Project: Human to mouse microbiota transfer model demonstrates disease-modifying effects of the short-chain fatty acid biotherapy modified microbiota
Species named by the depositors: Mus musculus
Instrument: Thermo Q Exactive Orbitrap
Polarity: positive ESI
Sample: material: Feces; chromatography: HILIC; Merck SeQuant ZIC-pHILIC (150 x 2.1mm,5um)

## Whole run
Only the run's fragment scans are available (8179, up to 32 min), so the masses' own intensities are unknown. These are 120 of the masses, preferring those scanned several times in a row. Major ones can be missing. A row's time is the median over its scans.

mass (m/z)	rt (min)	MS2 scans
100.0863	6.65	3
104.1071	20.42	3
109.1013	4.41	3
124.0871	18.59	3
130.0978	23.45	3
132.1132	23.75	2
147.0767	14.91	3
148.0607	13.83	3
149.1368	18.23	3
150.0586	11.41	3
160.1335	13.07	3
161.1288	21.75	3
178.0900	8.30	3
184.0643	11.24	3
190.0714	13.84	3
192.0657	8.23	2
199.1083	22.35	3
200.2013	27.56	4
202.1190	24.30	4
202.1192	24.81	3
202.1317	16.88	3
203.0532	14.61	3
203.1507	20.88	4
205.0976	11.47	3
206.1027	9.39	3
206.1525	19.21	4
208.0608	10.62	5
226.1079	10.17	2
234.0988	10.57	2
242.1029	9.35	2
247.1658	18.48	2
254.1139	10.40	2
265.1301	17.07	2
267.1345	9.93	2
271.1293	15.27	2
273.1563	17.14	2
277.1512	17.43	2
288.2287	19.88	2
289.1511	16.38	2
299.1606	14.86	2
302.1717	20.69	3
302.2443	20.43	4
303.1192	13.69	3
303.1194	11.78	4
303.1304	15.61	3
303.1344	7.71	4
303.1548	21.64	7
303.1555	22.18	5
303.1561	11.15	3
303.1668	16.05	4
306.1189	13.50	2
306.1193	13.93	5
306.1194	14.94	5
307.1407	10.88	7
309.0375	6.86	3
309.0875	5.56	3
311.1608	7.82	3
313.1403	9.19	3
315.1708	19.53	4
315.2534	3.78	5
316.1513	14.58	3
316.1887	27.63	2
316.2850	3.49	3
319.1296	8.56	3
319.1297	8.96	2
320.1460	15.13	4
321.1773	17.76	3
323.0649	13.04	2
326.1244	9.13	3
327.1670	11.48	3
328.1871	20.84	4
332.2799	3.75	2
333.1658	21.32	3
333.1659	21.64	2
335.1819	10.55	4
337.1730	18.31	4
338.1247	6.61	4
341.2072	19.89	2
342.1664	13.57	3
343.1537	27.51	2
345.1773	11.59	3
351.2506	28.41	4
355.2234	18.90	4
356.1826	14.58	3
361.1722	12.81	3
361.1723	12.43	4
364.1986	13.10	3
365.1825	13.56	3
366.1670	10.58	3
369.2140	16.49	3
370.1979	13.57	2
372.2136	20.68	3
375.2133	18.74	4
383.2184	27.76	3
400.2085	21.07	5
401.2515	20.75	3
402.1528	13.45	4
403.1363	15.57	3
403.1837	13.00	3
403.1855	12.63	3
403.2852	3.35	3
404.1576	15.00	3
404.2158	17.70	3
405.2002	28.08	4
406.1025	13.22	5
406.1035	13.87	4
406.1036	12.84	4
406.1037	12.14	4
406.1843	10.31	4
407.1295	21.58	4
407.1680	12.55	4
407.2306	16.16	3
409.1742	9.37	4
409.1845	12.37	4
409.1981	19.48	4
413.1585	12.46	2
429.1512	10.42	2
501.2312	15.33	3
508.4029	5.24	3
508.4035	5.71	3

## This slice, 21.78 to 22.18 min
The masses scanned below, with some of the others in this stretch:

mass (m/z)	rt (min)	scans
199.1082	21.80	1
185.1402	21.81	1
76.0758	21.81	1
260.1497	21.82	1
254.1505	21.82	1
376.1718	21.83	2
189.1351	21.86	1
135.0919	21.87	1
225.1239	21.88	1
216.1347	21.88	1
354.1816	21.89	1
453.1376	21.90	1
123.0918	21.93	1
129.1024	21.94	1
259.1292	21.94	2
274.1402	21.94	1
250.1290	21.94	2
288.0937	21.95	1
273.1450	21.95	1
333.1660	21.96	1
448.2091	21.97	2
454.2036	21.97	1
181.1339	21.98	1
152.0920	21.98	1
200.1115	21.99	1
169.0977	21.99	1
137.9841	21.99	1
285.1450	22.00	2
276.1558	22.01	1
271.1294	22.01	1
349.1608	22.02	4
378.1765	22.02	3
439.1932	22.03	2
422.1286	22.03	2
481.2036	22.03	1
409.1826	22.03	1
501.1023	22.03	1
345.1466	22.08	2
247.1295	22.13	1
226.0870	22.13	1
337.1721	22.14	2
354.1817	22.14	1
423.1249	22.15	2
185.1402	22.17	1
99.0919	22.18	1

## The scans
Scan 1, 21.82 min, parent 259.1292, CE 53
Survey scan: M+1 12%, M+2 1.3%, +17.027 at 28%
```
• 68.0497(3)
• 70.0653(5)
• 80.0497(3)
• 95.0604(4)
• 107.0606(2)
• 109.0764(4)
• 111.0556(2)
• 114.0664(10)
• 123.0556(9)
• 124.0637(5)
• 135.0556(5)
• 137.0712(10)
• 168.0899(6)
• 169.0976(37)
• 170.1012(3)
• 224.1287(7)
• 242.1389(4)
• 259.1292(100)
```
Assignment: Ion C11H19N2O5+, likely [M+H]+ of C11H18N2O5; structure open. Confidence 0.73.
Peak assignments: m/z 68.0497 C4H6N+; m/z 70.0653 C4H8N+; m/z 80.0497 C5H6N+; m/z 95.0604 C5H7N2+; m/z 107.0606 C6H7N2+; m/z 109.0764 C6H9N2+; m/z 111.0556 C5H7N2O+; m/z 123.0556 C6H7N2O+; m/z 124.0637 C6H8N2O+•; m/z 135.0556 C7H7N2O+; m/z 137.0712 C7H9N2O+; m/z 168.0899 C8H12N2O2+•; m/z 169.0976 C8H13N2O2+ loss of C3H6O3; m/z 259.1292 precursor

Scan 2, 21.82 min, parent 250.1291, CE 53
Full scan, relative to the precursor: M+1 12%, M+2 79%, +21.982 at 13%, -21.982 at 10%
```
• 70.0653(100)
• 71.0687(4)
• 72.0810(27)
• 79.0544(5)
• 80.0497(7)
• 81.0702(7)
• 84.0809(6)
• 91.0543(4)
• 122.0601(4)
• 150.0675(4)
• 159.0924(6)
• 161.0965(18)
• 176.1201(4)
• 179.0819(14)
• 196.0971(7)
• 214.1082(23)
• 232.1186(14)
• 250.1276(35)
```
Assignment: Ion C10H20NO6+, likely [M+H]+ of C10H19NO6; structure open. Confidence 0.82.
Peak assignments: m/z 70.0653 C4H8N+; m/z 72.0810 C4H10N+; m/z 79.0544 C6H7+; m/z 80.0497 C5H6N+; m/z 81.0702 C6H9+; m/z 84.0809 C5H10N+; m/z 91.0543 C7H7+; m/z 196.0971 C10H14NO3+ loss of 3 H2O; m/z 214.1082 C10H16NO4+ loss of 2 H2O; m/z 232.1186 C10H18NO5+ loss of H2O; m/z 250.1276 precursor

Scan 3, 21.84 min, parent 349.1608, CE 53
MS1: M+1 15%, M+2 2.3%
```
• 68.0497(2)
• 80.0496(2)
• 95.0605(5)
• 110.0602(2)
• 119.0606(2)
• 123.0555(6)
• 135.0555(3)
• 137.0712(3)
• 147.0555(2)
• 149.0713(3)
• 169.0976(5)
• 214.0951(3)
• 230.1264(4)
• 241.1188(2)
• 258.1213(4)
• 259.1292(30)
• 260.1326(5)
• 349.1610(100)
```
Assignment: Ion formula probably C14H25N2O8+. Confidence 0.52.
Peak assignments: m/z 68.0497 C4H6N+; m/z 80.0496 C5H6N+; m/z 95.0605 C5H7N2+; m/z 110.0602 C6H8NO+; m/z 119.0606 C7H7N2+; m/z 123.0555 C6H7N2O+; m/z 135.0555 C7H7N2O+; m/z 137.0712 C7H9N2O+; m/z 147.0555 C8H7N2O+; m/z 149.0713 C8H9N2O+; m/z 169.0976 C8H13N2O2+; m/z 214.0951 C9H14N2O4+•; m/z 241.1188 C11H17N2O4+; m/z 258.1213 C11H18N2O5+•; m/z 259.1292 C11H19N2O5+ loss of C3H6O3; m/z 349.1610 precursor

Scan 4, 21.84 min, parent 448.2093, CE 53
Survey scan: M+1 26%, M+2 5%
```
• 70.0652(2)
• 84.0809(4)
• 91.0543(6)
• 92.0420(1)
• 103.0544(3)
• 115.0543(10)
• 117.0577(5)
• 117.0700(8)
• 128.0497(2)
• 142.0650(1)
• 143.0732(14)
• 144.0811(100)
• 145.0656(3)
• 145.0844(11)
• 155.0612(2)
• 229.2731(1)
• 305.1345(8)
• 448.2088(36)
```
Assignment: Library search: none. Candidate ion formulas, none certain: C22H30N3O7+, score 0.09. Low-mass fragments fit 144.0811 C10H10N+, 117.0700 C9H9+, 115.0543 C9H7+, 91.0543 C7H7+.

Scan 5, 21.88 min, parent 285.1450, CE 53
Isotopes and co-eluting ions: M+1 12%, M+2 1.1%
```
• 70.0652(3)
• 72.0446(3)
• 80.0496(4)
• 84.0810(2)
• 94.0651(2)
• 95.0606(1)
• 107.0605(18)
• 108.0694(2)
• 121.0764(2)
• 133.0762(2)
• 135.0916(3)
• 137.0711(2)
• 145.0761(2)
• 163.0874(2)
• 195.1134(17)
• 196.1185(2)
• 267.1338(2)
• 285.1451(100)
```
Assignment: Ion formula probably C13H21N2O5+. Confidence 0.78.
Peak assignments: m/z 70.0652 C4H8N+; m/z 72.0446 C3H6NO+; m/z 80.0496 C5H6N+; m/z 84.0810 C5H10N+; m/z 94.0651 C6H8N+; m/z 95.0606 C5H7N2+; m/z 107.0605 C6H7N2+; m/z 121.0764 C7H9N2+; m/z 133.0762 C8H9N2+; m/z 135.0916 C8H11N2+; m/z 137.0711 C7H9N2O+; m/z 145.0761 C9H9N2+; m/z 163.0874 C9H11N2O+; m/z 195.1134 C10H15N2O2+ loss of C3H6O3; m/z 267.1338 C13H19N2O4+ loss of H2O; m/z 285.1451 precursor

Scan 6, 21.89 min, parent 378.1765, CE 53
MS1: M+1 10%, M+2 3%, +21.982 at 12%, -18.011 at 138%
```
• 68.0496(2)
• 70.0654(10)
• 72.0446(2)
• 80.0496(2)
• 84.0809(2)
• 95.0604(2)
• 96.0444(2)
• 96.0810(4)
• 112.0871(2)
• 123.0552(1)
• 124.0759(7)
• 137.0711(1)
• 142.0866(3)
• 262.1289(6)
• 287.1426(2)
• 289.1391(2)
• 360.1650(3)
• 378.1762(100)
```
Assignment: Ion formula probably C16H28NO9+. Confidence 0.83.
Peak assignments: m/z 68.0496 C4H6N+; m/z 70.0654 C4H8N+; m/z 72.0446 C3H6NO+; m/z 80.0496 C5H6N+; m/z 84.0809 C5H10N+; m/z 96.0444 C5H6NO+; m/z 96.0810 C6H10N+; m/z 124.0759 C7H10NO+; m/z 142.0866 C7H12NO2+; m/z 262.1289 C11H20NO6+; m/z 360.1650 C16H26NO8+ loss of H2O; m/z 378.1762 precursor

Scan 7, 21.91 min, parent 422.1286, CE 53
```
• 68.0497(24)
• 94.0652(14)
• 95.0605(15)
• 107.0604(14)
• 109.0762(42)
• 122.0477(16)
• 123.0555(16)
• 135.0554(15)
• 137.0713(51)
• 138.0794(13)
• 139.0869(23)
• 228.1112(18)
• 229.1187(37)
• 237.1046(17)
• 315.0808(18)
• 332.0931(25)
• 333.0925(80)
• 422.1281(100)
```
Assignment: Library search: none. Candidate ion formulas, none certain: C20H22ClFN3O4+, score 0.12. Low-mass fragments fit 139.0869 C7H11N2O+, 137.0713 C7H9N2O+, 123.0555 C6H7N2O+, 109.0762 C6H9N2+, 107.0604 C6H7N2+, 95.0605 C5H7N2+, 94.0652 C6H8N+, 68.0497 C4H6N+.

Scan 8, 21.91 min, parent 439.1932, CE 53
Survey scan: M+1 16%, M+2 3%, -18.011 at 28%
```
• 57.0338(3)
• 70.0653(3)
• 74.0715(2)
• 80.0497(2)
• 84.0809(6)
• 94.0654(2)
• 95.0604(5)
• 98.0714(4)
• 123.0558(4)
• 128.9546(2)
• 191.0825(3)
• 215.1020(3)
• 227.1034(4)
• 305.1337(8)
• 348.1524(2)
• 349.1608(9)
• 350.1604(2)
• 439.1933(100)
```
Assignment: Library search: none. No confident formula. Low-mass fragments fit 123.0558 C6H7N2O+, 98.0714 C4H8N3+, 95.0604 C5H7N2+, 94.0654 C6H8N+, 84.0809 C5H10N+, 80.0497 C5H6N+, 74.0715 C2H8N3+, 70.0653 C4H8N+, 57.0338 C3H5O+.

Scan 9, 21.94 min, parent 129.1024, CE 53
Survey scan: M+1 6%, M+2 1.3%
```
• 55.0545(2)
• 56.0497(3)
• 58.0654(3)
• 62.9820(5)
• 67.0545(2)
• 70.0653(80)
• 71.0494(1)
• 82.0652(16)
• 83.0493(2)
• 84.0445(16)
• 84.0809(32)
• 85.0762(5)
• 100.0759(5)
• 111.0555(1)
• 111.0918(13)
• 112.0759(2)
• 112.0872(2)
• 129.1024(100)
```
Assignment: Ion formula C6H13N2O+; adduct and structure open. Confidence 1.00.
Peak assignments: m/z 70.0653 C4H8N+ loss of C2H5NO; m/z 82.0652 C5H8N+ loss of CH5NO; m/z 84.0445 C4H6NO+ loss of C2H7N; m/z 84.0809 C5H10N+ loss of CH3NO; m/z 85.0762 C4H9N2+ loss of C2H4O; m/z 100.0759 C5H10NO+ loss of CH3N; m/z 111.0918 C6H11N2+ loss of H2O; m/z 129.1024 precursor

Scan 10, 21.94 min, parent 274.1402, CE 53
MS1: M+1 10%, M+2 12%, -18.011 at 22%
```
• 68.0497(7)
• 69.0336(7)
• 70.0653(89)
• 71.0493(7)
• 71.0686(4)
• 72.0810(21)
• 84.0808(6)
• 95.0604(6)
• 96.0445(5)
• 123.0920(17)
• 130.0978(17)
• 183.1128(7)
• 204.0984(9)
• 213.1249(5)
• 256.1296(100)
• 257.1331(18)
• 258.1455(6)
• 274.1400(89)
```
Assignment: Ion formula C11H20N3O5+; adduct and structure open. Confidence 0.99.
Peak assignments: m/z 68.0497 C4H6N+; m/z 69.0336 C4H5O+; m/z 70.0653 C4H8N+; m/z 71.0493 C4H7O+; m/z 72.0810 C4H10N+; m/z 84.0808 C5H10N+; m/z 95.0604 C5H7N2+; m/z 96.0445 C5H6NO+; m/z 123.0920 C7H11N2+; m/z 130.0978 C5H12N3O+; m/z 183.1128 C9H15N2O2+ loss of C2H5NO3; m/z 204.0984 C7H14N3O4+ loss of C4H6O; m/z 256.1296 C11H18N3O4+ loss of H2O; m/z 274.1400 precursor

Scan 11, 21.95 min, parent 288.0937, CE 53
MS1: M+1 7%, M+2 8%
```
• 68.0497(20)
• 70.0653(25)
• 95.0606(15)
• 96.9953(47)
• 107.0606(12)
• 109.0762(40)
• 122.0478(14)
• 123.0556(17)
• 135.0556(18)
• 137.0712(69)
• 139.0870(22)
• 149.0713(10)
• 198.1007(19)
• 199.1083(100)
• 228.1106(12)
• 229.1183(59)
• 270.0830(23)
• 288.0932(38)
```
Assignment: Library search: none. No confident formula. Precursor loses H2O to 270.0830. Low-mass fragments fit 95.0606 C5H7N2+, 70.0653 C4H8N+, 68.0497 C4H6N+.

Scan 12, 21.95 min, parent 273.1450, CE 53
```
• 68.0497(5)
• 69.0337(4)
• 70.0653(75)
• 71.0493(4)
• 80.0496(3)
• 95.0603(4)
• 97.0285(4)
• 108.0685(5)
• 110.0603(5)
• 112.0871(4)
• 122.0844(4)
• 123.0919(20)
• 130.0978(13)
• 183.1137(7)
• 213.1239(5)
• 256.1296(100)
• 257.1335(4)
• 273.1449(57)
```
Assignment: Ion formula probably C12H21N2O5+. The call may need more than this one scan. The spectrum may be mixed.

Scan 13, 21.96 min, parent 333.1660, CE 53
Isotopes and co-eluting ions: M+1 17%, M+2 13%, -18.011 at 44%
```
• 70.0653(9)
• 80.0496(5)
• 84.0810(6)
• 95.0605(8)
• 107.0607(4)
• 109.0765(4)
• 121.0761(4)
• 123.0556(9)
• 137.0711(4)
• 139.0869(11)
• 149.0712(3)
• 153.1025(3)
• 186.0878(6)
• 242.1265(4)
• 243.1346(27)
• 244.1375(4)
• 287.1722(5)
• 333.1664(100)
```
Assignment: Ion C14H25N2O7+, likely [M+H]+ of C14H24N2O7; structure open. Confidence 0.75.
Peak assignments: m/z 70.0653 C4H8N+; m/z 80.0496 C5H6N+; m/z 84.0810 C5H10N+; m/z 95.0605 C5H7N2+; m/z 107.0607 C6H7N2+; m/z 109.0765 C6H9N2+; m/z 121.0761 C7H9N2+; m/z 123.0556 C6H7N2O+; m/z 137.0711 C7H9N2O+; m/z 139.0869 C7H11N2O+; m/z 149.0712 C8H9N2O+; m/z 153.1025 C8H13N2O+; m/z 242.1265 C11H18N2O4+•; m/z 243.1346 C11H19N2O4+ loss of C3H6O3; m/z 333.1664 precursor

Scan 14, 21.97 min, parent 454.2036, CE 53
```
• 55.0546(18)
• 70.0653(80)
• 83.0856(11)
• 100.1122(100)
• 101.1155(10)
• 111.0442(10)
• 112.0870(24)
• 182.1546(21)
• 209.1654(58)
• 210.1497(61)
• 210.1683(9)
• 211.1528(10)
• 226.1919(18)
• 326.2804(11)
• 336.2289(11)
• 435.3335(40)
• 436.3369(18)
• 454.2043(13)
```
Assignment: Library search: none. Candidate ion formulas, none certain: C17H32N3O11+, score 0.45. Low-mass fragments fit 112.0870 C5H10N3+, 111.0442 C6H7O2+, 100.1122 C6H14N+, 83.0856 C6H11+, 70.0653 C4H8N+, 55.0546 C4H7+. The spectrum may be mixed.

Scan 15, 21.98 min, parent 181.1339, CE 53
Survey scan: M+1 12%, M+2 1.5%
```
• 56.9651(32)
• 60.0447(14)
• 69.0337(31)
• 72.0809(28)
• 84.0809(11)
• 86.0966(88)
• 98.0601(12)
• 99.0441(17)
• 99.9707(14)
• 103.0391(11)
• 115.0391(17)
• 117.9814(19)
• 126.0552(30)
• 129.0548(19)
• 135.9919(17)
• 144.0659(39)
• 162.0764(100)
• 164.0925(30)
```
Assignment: Ion formula probably C10H17N2O+. The call may need more than this one scan. Much of the strong signal is not assigned to this ion.

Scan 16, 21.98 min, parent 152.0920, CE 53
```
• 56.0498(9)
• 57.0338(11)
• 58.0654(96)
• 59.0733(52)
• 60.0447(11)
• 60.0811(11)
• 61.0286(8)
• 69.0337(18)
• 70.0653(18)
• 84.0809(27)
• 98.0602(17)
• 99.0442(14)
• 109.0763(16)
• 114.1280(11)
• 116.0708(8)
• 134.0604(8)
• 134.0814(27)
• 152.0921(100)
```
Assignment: Ion C5H14NO4+, likely [M+H]+ of C5H13NO4; structure open. Confidence 0.82. The spectrum may be mixed.
Peak assignments: m/z 56.0498 C3H6N+; m/z 57.0338 C3H5O+; m/z 58.0654 C3H8N+ loss of C2H6O4; m/z 60.0447 C2H6NO+ loss of C3H8O3; m/z 60.0811 C3H10N+ loss of C2H4O4; m/z 61.0286 C2H5O2+ loss of C3H9NO2; m/z 69.0337 C4H5O+; m/z 70.0653 C4H8N+; m/z 98.0602 C5H8NO+ loss of 3 H2O; m/z 99.0442 C5H7O2+ loss of 2 H2O + NH3; m/z 116.0708 C5H10NO2+ loss of 2 H2O; m/z 134.0814 C5H12NO3+ loss of H2O; m/z 152.0921 precursor
Possible structures for C5H13NO4 [M+H]+ (probability): 1-amino-1-deoxy-d-arabinitol, NCC(O)C(O)C(O)CO: 0.26; other: 0.74

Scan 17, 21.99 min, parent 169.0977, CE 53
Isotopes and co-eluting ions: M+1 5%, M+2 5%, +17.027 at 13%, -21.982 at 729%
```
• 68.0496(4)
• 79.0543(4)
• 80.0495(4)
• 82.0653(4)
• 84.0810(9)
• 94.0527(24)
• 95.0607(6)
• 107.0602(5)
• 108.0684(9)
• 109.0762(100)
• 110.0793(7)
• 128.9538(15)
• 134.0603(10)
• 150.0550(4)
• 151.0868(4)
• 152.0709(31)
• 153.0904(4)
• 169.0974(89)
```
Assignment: Ion formula C8H13N2O2+; adduct and structure open. Confidence 0.96.
Peak assignments: m/z 80.0495 C5H6N+ loss of C3H7NO2; m/z 84.0810 C5H10N+ loss of C3H3NO2; m/z 94.0527 C5H6N2+•; m/z 95.0607 C5H7N2+ loss of C3H6O2; m/z 107.0602 C6H7N2+ loss of C2H6O2; m/z 109.0762 C6H9N2+ loss of C2H4O2; m/z 134.0603 C8H8NO+ loss of H2O + NH3; m/z 152.0709 C8H10NO2+ loss of NH3; m/z 169.0974 precursor

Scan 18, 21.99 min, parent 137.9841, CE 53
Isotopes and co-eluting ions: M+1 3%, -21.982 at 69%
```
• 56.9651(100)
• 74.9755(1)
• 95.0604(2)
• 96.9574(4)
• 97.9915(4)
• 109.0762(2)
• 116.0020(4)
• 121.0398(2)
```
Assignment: Likely inorganic or metal-containing ion. Confidence 0.80.

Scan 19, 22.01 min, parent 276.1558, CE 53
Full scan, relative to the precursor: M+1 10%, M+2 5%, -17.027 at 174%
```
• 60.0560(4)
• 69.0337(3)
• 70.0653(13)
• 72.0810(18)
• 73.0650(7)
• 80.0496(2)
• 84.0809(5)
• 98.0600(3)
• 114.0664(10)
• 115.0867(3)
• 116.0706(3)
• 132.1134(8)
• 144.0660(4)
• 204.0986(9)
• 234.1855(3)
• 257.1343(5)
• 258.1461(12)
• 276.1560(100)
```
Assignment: Ion formula probably C11H22N3O5+. Confidence 0.76.
Peak assignments: m/z 69.0337 C4H5O+; m/z 70.0653 C4H8N+; m/z 72.0810 C4H10N+; m/z 73.0650 C4H9O+; m/z 80.0496 C5H6N+; m/z 84.0809 C5H10N+; m/z 98.0600 C5H8NO+; m/z 114.0664 C4H8N3O+; m/z 115.0867 C5H11N2O+; m/z 132.1134 C5H14N3O+; m/z 144.0660 C6H10NO3+; m/z 204.0986 C7H14N3O4+ loss of C4H8O; m/z 258.1461 C11H20N3O4+ loss of H2O; m/z 276.1560 precursor

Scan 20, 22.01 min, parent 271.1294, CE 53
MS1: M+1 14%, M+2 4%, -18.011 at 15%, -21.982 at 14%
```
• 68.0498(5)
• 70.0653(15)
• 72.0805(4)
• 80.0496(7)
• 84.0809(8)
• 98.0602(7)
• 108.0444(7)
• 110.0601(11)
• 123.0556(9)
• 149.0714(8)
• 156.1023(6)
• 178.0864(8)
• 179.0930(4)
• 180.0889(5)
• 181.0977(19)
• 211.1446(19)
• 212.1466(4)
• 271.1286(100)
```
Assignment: Ion formula probably C12H19N2O5+. Confidence 0.58.
Peak assignments: m/z 68.0498 C4H6N+; m/z 70.0653 C4H8N+; m/z 72.0805 C4H10N+; m/z 80.0496 C5H6N+; m/z 84.0809 C5H10N+; m/z 98.0602 C5H8NO+; m/z 108.0444 C6H6NO+; m/z 110.0601 C6H8NO+; m/z 123.0556 C6H7N2O+; m/z 149.0714 C8H9N2O+; m/z 156.1023 C8H14NO2+; m/z 178.0864 C10H12NO2+ loss of C2H7NO3; m/z 180.0889 C9H12N2O2+•; m/z 181.0977 C9H13N2O2+ loss of C3H6O3; m/z 271.1286 precursor

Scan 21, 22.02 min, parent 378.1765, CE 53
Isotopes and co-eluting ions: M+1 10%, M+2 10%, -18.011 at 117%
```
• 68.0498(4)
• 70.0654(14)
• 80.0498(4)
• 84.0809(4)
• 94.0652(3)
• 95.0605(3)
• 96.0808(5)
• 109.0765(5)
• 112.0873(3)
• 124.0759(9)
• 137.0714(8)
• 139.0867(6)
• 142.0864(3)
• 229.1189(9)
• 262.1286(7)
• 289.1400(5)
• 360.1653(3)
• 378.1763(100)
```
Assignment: Ion formula probably C16H28NO9+. Confidence 0.83.
Peak assignments: m/z 68.0498 C4H6N+; m/z 70.0654 C4H8N+; m/z 80.0498 C5H6N+; m/z 84.0809 C5H10N+; m/z 94.0652 C6H8N+; m/z 96.0808 C6H10N+; m/z 124.0759 C7H10NO+; m/z 142.0864 C7H12NO2+; m/z 262.1286 C11H20NO6+; m/z 360.1653 C16H26NO8+ loss of H2O; m/z 378.1763 precursor

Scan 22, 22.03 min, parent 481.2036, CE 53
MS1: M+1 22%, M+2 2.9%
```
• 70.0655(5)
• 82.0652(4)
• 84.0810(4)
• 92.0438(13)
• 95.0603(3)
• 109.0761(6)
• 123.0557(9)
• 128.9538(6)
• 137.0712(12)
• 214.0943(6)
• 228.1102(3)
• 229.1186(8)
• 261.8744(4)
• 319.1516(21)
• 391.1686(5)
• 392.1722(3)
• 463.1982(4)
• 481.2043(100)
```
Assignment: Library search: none. No confident formula. Precursor loses C6H10O5 to 319.1516. Low-mass fragments fit 137.0712 C7H9N2O+, 123.0557 C6H7N2O+, 109.0761 C6H9N2+, 95.0603 C5H7N2+, 84.0810 C5H10N+, 82.0652 C5H8N+, 70.0655 C4H8N+.

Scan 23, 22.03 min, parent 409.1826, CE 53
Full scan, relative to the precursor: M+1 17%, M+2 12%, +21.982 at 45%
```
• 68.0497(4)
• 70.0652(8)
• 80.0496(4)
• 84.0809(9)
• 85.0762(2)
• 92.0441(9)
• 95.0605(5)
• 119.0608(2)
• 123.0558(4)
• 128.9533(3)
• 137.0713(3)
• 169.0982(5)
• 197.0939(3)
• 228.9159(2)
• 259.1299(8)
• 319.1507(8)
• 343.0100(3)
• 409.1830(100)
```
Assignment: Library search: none. No confident formula. Precursor loses C12H20O10 to 85.0762. Low-mass fragments fit 137.0713 C7H9N2O+, 123.0558 C6H7N2O+, 119.0608 C7H7N2+, 95.0605 C5H7N2+, 85.0762 C4H9N2+, 84.0809 C5H10N+, 80.0496 C5H6N+, 70.0652 C4H8N+, 68.0497 C4H6N+.

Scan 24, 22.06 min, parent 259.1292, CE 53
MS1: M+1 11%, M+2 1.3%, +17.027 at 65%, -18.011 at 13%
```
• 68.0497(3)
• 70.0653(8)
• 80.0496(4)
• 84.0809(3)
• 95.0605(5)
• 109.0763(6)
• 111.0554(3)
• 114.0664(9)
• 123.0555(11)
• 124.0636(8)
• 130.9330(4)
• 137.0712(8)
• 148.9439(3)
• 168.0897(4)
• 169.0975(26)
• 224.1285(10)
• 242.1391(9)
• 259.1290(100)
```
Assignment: Ion C11H19N2O5+, likely [M+H]+ of C11H18N2O5; structure open. Confidence 0.74.
Peak assignments: m/z 68.0497 C4H6N+; m/z 70.0653 C4H8N+; m/z 80.0496 C5H6N+; m/z 84.0809 C5H10N+; m/z 95.0605 C5H7N2+; m/z 109.0763 C6H9N2+; m/z 111.0554 C5H7N2O+; m/z 123.0555 C6H7N2O+; m/z 124.0636 C6H8N2O+•; m/z 137.0712 C7H9N2O+; m/z 168.0897 C8H12N2O2+•; m/z 169.0975 C8H13N2O2+ loss of C3H6O3; m/z 259.1290 precursor

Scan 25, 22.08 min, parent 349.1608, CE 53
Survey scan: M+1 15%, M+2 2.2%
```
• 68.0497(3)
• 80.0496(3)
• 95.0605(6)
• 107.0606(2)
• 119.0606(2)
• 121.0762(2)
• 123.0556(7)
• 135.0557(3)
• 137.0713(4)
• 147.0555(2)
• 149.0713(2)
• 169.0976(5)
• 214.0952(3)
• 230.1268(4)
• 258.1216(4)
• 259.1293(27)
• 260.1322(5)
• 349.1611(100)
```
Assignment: Ion formula probably C14H25N2O8+. Confidence 0.52.
Peak assignments: m/z 68.0497 C4H6N+; m/z 80.0496 C5H6N+; m/z 95.0605 C5H7N2+; m/z 107.0606 C6H7N2+; m/z 119.0606 C7H7N2+; m/z 121.0762 C7H9N2+; m/z 123.0556 C6H7N2O+; m/z 135.0557 C7H7N2O+; m/z 137.0713 C7H9N2O+; m/z 147.0555 C8H7N2O+; m/z 149.0713 C8H9N2O+; m/z 169.0976 C8H13N2O2+; m/z 214.0952 C9H14N2O4+•; m/z 258.1216 C11H18N2O5+•; m/z 259.1293 C11H19N2O5+ loss of C3H6O3; m/z 349.1611 precursor

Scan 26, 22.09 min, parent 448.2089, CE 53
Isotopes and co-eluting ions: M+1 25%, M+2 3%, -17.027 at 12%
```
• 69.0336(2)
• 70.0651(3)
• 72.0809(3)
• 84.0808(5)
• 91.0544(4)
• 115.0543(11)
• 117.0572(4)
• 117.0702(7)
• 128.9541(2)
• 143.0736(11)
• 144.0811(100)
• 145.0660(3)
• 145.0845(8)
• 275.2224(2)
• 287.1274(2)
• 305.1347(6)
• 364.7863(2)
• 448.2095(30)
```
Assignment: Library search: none. Candidate ion formulas, none certain: C22H30N3O7+, score 0.75. The first would be C22H29N3O7 as [M+H]+. If C22H30N3O7+: fragment formulas: 305.1347 C12H21N2O7+, 144.0811 C10H10N+, 117.0702 C9H9+, 115.0543 C9H7+, 84.0808 C5H10N+.

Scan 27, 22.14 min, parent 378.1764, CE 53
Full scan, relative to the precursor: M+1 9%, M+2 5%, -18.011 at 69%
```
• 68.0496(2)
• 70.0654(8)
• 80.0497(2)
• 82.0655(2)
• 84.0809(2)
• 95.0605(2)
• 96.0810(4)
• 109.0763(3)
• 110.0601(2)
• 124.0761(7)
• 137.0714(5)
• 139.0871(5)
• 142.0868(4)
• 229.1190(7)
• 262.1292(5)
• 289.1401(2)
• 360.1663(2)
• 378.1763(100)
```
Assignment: Ion formula probably C16H28NO9+. Confidence 0.83.
Peak assignments: m/z 68.0496 C4H6N+; m/z 70.0654 C4H8N+; m/z 80.0497 C5H6N+; m/z 82.0655 C5H8N+; m/z 84.0809 C5H10N+; m/z 96.0810 C6H10N+; m/z 110.0601 C6H8NO+; m/z 124.0761 C7H10NO+; m/z 142.0868 C7H12NO2+; m/z 262.1292 C11H20NO6+; m/z 360.1663 C16H26NO8+ loss of H2O; m/z 378.1763 precursor

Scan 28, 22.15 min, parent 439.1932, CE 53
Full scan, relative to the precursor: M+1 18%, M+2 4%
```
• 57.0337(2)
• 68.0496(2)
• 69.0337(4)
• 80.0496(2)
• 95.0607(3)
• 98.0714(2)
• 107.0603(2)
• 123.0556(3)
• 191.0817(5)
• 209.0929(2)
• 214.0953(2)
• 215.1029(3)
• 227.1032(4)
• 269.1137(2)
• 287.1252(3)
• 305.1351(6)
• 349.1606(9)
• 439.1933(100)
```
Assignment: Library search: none. Candidate ion formulas, none certain: C17H31N2O11+, score 0.82. The first would be C17H30N2O11 as [M+H]+. If C17H31N2O11+: fragment formulas: 349.1606 C14H25N2O8+, 305.1351 C12H21N2O7+, 287.1252 C12H19N2O6+, 227.1032 C10H15N2O4+, 215.1029 C9H15N2O4+, 209.0929 C10H13N2O3+, 191.0817 C10H11N2O2+, 123.0556 C6H7N2O+, 107.0603 C6H7N2+, 95.0607 C5H7N2+, 80.0496 C5H6N+, 69.0337 C4H5O+, 68.0496 C4H6N+, 57.0337 C3H5O+.

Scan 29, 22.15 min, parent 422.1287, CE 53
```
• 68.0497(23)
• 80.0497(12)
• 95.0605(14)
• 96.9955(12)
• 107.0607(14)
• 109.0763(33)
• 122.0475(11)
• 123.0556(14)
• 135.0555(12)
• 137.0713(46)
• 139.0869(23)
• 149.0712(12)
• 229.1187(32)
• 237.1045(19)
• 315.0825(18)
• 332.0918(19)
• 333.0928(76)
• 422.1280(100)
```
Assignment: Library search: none. Candidate ion formulas, none certain: C20H22ClFN3O4+, score 0.11. Low-mass fragments fit 139.0869 C7H11N2O+, 137.0713 C7H9N2O+, 123.0556 C6H7N2O+, 109.0763 C6H9N2+, 107.0607 C6H7N2+, 95.0605 C5H7N2+, 80.0497 C5H6N+, 68.0497 C4H6N+.

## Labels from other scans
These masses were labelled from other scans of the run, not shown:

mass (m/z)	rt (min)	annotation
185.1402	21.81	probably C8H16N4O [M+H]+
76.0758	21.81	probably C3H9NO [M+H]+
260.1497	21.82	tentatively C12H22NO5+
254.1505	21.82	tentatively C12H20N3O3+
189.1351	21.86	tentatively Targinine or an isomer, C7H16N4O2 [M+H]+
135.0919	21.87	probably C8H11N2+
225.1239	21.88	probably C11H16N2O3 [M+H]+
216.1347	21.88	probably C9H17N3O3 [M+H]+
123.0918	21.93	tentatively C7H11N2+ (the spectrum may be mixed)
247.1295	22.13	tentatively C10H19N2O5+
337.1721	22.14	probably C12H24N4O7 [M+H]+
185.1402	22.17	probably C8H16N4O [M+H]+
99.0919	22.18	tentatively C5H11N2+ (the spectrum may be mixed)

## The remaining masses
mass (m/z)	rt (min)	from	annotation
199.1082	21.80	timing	probably [M+H-NH3]+ of the molecule that gives 216.1347 (C9H17N3O3)
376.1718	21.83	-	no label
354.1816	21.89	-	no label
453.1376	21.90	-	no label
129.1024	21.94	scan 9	C6H13N2O+
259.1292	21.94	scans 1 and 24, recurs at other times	probably C11H18N2O5 [M+H]+ (perhaps background, or a peak's tail)
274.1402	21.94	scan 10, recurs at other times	C11H20N3O5+ (perhaps background, or a peak's tail)
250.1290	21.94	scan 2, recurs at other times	probably C10H19NO6 [M+H]+ (perhaps background, or a peak's tail)
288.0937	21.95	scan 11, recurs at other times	no label (perhaps background, or a peak's tail)
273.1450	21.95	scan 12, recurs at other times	tentatively C12H21N2O5+ (the spectrum may be mixed) (perhaps background, or a peak's tail)
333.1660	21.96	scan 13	probably C14H24N2O7 [M+H]+
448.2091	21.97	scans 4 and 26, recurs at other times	no label (perhaps background, or a peak's tail)
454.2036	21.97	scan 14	no label
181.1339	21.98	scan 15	tentatively C10H17N2O+ (the spectrum may be mixed)
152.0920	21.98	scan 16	probably C5H13NO4 [M+H]+ (the spectrum may be mixed)
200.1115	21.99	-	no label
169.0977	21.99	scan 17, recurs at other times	C8H13N2O2+ (perhaps background, or a peak's tail)
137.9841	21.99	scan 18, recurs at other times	probably an inorganic or metal-containing ion (perhaps background, or a peak's tail)
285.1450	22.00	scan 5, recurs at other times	tentatively C13H21N2O5+ (perhaps background, or a peak's tail)
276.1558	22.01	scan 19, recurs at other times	tentatively C11H22N3O5+ (perhaps background, or a peak's tail)
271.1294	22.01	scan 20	tentatively C12H19N2O5+
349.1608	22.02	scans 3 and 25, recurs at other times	tentatively C14H25N2O8+ (perhaps background, or a peak's tail)
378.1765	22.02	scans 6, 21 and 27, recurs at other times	tentatively C16H28NO9+ (perhaps background, or a peak's tail)
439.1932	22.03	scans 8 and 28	no label
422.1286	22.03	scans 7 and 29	no label
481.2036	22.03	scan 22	no label
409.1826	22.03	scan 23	no label
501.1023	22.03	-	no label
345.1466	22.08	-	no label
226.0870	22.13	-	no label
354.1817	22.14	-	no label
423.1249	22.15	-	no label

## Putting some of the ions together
- At 21.88 min, 2 masses probably come from one molecule, C9H17N3O3: 216.1347 [M+H]+ and 199.1082 [M+H-NH3]+.